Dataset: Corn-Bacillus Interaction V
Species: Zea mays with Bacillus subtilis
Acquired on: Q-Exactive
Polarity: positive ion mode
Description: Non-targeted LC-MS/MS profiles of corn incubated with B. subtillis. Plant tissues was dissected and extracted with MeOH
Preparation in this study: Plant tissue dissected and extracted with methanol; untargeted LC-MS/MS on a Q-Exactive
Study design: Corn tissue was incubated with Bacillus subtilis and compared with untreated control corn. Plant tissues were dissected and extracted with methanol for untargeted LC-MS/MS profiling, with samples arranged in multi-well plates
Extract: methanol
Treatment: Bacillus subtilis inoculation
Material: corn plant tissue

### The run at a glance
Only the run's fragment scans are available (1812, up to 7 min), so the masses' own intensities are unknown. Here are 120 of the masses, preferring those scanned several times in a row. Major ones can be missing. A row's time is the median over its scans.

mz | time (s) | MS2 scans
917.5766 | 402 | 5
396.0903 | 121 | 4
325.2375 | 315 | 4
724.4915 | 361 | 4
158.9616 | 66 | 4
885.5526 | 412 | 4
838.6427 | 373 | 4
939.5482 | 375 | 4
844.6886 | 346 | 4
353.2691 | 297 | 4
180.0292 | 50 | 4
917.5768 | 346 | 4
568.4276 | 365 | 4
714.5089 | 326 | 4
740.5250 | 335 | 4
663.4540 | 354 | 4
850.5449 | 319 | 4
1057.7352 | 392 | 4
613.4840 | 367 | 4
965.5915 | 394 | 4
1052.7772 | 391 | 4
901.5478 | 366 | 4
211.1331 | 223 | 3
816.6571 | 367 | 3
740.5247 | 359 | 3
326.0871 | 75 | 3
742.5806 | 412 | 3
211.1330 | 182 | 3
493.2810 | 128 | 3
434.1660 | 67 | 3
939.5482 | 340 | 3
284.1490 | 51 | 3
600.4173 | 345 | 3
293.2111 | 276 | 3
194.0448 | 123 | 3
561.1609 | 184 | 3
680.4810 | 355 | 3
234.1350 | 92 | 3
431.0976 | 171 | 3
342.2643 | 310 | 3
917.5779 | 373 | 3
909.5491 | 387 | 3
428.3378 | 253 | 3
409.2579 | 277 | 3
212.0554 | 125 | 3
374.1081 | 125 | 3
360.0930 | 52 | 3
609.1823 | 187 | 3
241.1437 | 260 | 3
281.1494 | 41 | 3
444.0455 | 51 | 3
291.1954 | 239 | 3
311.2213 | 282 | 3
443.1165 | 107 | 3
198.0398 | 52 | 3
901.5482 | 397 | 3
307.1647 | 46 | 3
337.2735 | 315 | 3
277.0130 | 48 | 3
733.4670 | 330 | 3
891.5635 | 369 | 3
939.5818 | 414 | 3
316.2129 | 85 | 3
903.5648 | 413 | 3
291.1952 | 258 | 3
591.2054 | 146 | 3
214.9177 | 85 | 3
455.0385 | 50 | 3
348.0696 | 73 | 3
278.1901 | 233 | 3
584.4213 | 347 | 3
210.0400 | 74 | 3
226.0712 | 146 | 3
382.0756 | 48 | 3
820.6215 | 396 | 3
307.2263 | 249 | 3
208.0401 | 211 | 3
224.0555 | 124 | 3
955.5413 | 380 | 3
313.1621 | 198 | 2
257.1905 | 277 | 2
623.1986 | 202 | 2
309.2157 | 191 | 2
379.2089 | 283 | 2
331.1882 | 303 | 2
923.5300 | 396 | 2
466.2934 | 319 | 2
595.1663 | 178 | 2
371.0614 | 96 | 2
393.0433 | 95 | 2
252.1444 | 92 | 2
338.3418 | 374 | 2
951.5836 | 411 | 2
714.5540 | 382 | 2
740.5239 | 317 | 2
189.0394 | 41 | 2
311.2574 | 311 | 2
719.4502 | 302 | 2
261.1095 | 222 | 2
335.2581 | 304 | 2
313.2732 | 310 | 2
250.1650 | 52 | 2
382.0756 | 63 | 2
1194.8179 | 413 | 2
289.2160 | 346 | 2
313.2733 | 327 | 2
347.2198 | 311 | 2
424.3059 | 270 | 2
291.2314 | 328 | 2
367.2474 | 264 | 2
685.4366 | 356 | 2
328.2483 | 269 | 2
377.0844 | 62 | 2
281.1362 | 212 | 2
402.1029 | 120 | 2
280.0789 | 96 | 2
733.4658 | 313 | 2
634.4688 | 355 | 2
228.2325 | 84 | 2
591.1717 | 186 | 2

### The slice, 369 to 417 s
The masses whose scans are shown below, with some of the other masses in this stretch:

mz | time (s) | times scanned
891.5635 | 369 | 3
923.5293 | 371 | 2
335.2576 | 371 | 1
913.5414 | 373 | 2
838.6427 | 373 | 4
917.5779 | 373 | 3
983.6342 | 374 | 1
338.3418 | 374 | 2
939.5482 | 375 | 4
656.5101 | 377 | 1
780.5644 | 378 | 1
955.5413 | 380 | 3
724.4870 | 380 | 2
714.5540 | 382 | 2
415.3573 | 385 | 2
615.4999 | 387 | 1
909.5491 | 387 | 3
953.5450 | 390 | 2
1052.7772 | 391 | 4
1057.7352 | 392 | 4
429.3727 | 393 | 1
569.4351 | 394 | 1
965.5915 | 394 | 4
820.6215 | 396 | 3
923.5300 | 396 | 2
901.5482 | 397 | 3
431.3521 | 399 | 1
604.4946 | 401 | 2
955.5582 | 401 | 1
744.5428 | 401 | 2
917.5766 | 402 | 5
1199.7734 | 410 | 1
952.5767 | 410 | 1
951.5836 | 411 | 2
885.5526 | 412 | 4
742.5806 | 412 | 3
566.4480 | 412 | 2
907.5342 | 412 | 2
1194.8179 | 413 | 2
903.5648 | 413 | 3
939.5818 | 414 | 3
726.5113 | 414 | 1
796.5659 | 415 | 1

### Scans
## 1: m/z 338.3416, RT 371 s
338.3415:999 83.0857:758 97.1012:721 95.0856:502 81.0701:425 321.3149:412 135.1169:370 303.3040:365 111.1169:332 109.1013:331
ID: The ion is C22H44NO+. Confidence 1.00. Class: Fatty Acyls.
Fragment ions: 81.0701 = C6H9+; 83.0857 = C6H11+; 95.0856 = C7H11+; 97.1012 = C7H13+; 109.1013 = C8H13+; 111.1169 = C8H15+; 135.1169 = C10H15+; 303.3040 = C22H39+ loss of H2O + NH3; 321.3149 = C22H41O+ loss of NH3; 338.3415 = C22H44NO+ precursor

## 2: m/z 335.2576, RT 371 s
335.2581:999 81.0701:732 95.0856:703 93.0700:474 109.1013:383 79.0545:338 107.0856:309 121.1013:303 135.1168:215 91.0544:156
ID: The ion is C21H35O3+. Possibly formed in the source. Confidence 1.00.
Fragment ions: 79.0545 = C6H7+; 81.0701 = C6H9+; 91.0544 = C7H7+; 93.0700 = C7H9+; 95.0856 = C7H11+; 107.0856 = C8H11+; 109.1013 = C8H13+; 121.1013 = C9H13+; 135.1168 = C10H15+; 335.2581 = C21H35O3+ precursor

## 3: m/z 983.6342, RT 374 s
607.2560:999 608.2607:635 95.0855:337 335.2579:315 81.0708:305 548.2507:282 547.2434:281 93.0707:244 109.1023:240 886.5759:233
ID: Small ions: 95.0855 C7H11+.

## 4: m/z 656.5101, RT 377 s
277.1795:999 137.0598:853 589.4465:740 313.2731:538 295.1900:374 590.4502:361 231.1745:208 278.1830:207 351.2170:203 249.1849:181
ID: Likely formula C37H66O8 ([M+NH4]+, ion C37H70NO8+). Confidence 0.97.
Fragment ions: 137.0598 = C8H9O2+; 231.1745 = C16H23O+; 249.1849 = C16H25O2+; 277.1795 = C17H25O3+; 295.1900 = C17H27O4+; 313.2731 = C19H37O3+; 351.2170 = C20H31O5+; 589.4465 = C36H61O6+

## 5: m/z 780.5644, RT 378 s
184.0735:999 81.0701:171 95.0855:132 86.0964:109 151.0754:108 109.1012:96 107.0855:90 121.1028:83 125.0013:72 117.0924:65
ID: Small ions: 109.1012 C8H13+, 107.0855 C8H11+, 95.0855 C7H11+, 86.0964 C5H12N+, 81.0701 C6H9+.

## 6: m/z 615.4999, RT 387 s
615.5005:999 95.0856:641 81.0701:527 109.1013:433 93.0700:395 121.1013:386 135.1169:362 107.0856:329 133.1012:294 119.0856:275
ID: The ion is C39H67O5+. Confidence 0.99.
Fragment ions: 81.0701 = C6H9+; 93.0700 = C7H9+; 95.0856 = C7H11+; 107.0856 = C8H11+; 109.1013 = C8H13+; 119.0856 = C9H11+; 121.1013 = C9H13+; 133.1012 = C10H13+; 135.1169 = C10H15+; 615.5005 = C39H67O5+ precursor

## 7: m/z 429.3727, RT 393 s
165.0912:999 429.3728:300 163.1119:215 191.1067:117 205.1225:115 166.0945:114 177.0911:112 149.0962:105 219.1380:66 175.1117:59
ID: The ion is C29H49O2+. Confidence 0.99.
Fragment ions: 149.0962 = C10H13O+; 163.1119 = C11H15O+; 165.0912 = C10H13O2+; 175.1117 = C12H15O+; 177.0911 = C11H13O2+; 191.1067 = C12H15O2+; 205.1225 = C13H17O2+; 219.1380 = C14H19O2+; 429.3728 = C29H49O2+ precursor

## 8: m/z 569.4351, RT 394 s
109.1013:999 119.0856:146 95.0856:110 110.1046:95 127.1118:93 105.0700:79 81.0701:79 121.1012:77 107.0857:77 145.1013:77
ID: Likely formula C40H56O2 ([M+H]+, ion C40H57O2+). Confidence 0.93. Class: Prenol lipids.
Fragment ions: 81.0701 = C6H9+; 95.0856 = C7H11+; 105.0700 = C8H9+; 107.0857 = C8H11+; 109.1013 = C8H13+; 119.0856 = C9H11+; 121.1012 = C9H13+; 127.1118 = C8H15O+; 145.1013 = C11H13+

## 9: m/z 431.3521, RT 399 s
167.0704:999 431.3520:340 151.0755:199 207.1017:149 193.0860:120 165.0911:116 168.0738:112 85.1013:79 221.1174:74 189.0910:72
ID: The ion is C28H47O3+. Confidence 0.99.
Fragment ions: 85.1013 = C6H13+; 151.0755 = C9H11O2+; 165.0911 = C10H13O2+; 167.0704 = C9H11O3+; 189.0910 = C12H13O2+; 193.0860 = C11H13O3+; 207.1017 = C12H15O3+; 221.1174 = C13H17O3+; 431.3520 = C28H47O3+ precursor

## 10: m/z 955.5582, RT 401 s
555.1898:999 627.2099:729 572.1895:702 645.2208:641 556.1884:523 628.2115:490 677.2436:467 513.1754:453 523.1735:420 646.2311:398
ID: Not annotated.

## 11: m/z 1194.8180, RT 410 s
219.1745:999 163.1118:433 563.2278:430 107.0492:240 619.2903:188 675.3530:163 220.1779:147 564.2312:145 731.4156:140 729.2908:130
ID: [M+NH4]+ of C73H108O12, probably Antioxidant 1010, CC(C)(C)c1cc(CCC(=O)OCC(COC(=O)CCc2cc(C(C)(C)C)c(O)c(C(C)(C)C)c2)(COC(=O)CCc2cc(C(C)(C)C)c(O)c(C(C)(C)C)c2)COC(=O)CCc2cc(C(C)(C)C)c(O)c(C(C)(C)C)c2)cc(C(C)(C)C)c1O. Confidence 0.84.
Fragment ions: 107.0492 = C7H7O+ hydroxybenzyl; 163.1118 = C11H15O+; 219.1745 = C15H23O+ from *Cc1cc(C(C)(C)C)c(O)c(C(C)(C)C)c1; 675.3530 = C40H51O9+; 729.2908 = C41H45O12+; 731.4156 = C44H59O9+
Ranked candidates for C73H108O12 [M+NH4]+: Antioxidant 1010, CC(C)(C)c1cc(CCC(=O)OCC(COC(=O)CCc2cc(C(C)(C)C)c(O)c(C(C)(C)C)c2)(COC(=O)CCc2cc(C(C)(C)C)c(O)c(C(C)(C)C)c2)COC(=O)CCc2cc(C(C)(C)C)c(O)c(C(C)(C)C)c2)cc(C(C)(C)C)c1O (84%); not listed (16%)

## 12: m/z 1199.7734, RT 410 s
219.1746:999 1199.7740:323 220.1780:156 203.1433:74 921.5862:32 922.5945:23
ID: Comes out with scan 11, and together they fit one molecule, C73H108O12, as [M+NH4]+ there and [M+Na]+ here. [M+Na]+ of C73H108O12: Antioxidant 1010, CC(C)(C)c1cc(CCC(=O)OCC(COC(=O)CCc2cc(C(C)(C)C)c(O)c(C(C)(C)C)c2)(COC(=O)CCc2cc(C(C)(C)C)c(O)c(C(C)(C)C)c2)COC(=O)CCc2cc(C(C)(C)C)c(O)c(C(C)(C)C)c2)cc(C(C)(C)C)c1O. Confidence 0.96.
Fragment ions: 203.1433 = C14H19O+; 219.1746 = C15H23O+ from *Cc1cc(C(C)(C)C)c(O)c(C(C)(C)C)c1; 1199.7740 = C73H108NaO12+ precursor
Ranked candidates for C73H108O12 [M+Na]+: Antioxidant 1010, CC(C)(C)c1cc(CCC(=O)OCC(COC(=O)CCc2cc(C(C)(C)C)c(O)c(C(C)(C)C)c2)(COC(=O)CCc2cc(C(C)(C)C)c(O)c(C(C)(C)C)c2)COC(=O)CCc2cc(C(C)(C)C)c(O)c(C(C)(C)C)c2)cc(C(C)(C)C)c1O (96%); not listed (4%)

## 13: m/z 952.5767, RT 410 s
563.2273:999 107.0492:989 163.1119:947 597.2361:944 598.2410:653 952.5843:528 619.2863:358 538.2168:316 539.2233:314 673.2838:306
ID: Small ions: 163.1119 C11H15O+, 107.0492 C7H7O+.

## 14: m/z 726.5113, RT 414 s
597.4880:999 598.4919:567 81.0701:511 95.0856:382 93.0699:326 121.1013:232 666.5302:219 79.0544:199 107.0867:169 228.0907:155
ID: Tentatively CCC=CCC=CCC=CCCCCCCCC(=O)OC(COC(=O)CCCCCCCC=CCC=CCCCCC)COP(=O)(O)OC or a related isomer (C40H69O8P, [M+NH4]+). Confidence 0.62.
Fragment ions: 79.0544 = C6H7+; 81.0701 = C6H9+; 93.0699 = C7H9+; 95.0856 = C7H11+; 121.1013 = C9H13+; 228.0907 = C11H17O3P+•

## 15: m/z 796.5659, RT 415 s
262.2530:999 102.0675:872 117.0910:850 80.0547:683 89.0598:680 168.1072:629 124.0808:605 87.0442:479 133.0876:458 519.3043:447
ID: Small ions: 117.0910 C6H13O2+, 89.0598 C4H9O2+, 87.0442 C4H7O2+. Often a marker: 89.0598 (polyethylene glycol unit); isomers are possible.

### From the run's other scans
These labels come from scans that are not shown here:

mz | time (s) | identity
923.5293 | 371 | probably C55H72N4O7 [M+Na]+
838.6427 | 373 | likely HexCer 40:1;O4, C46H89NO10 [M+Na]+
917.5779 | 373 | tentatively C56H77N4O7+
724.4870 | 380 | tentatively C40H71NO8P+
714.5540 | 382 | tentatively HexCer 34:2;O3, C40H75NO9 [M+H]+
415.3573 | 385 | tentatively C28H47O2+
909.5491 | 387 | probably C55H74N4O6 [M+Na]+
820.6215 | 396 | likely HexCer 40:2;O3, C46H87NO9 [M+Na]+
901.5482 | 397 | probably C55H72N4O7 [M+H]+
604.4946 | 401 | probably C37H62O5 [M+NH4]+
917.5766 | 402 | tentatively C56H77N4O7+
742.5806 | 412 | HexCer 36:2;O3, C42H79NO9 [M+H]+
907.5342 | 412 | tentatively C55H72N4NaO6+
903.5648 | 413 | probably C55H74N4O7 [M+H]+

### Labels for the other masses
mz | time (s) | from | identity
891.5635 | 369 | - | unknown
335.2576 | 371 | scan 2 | C21H35O3+
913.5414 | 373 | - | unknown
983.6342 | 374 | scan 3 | unknown
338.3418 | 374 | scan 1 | C22H44NO+
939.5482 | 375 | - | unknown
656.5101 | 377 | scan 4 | probably C37H66O8 [M+NH4]+
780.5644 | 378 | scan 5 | unknown
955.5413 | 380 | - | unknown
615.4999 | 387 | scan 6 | C39H67O5+
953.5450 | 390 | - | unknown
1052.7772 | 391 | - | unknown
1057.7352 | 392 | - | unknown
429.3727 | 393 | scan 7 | C29H49O2+
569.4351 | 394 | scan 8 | probably C40H56O2 [M+H]+
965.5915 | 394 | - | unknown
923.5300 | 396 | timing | probably [M+Na]+ of the molecule that gives 901.5482 (C55H72N4O7)
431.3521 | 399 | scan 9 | C28H47O3+
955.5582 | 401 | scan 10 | unknown
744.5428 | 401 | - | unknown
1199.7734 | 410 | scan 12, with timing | probably [M+Na]+ of the molecule that gives 1194.8179 (likely Antioxidant 1010), usually a lab contaminant
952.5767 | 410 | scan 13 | unknown
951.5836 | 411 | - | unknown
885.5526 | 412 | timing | probably [M+H-H2O]+ of the molecule that gives 903.5648 (C55H74N4O7)
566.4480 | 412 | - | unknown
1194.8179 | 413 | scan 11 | likely Antioxidant 1010, C73H108O12 [M+NH4]+, usually a lab contaminant
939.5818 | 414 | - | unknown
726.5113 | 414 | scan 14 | tentatively CCC=CCC=CCC=CCCCCCCCC(=O)OC(COC(=O)CCCCCCCC=CCC=CCCCCC)COP(=O)(O)OC or an isomer, C40H69O8P [M+NH4]+
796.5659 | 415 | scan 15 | unknown

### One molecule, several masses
- At 397 s, 2 masses probably come from one molecule, C55H72N4O7: 901.5482 [M+H]+ and 923.5300 [M+Na]+.
- At 413 s, 2 masses probably come from one molecule, likely Antioxidant 1010 (C73H108O12), usually a lab contaminant: 1194.8179 [M+NH4]+ and 1199.7734 [M+Na]+.
- At 413 s, 2 masses probably come from one molecule, C55H74N4O7: 903.5648 [M+H]+ and 885.5526 [M+H-H2O]+.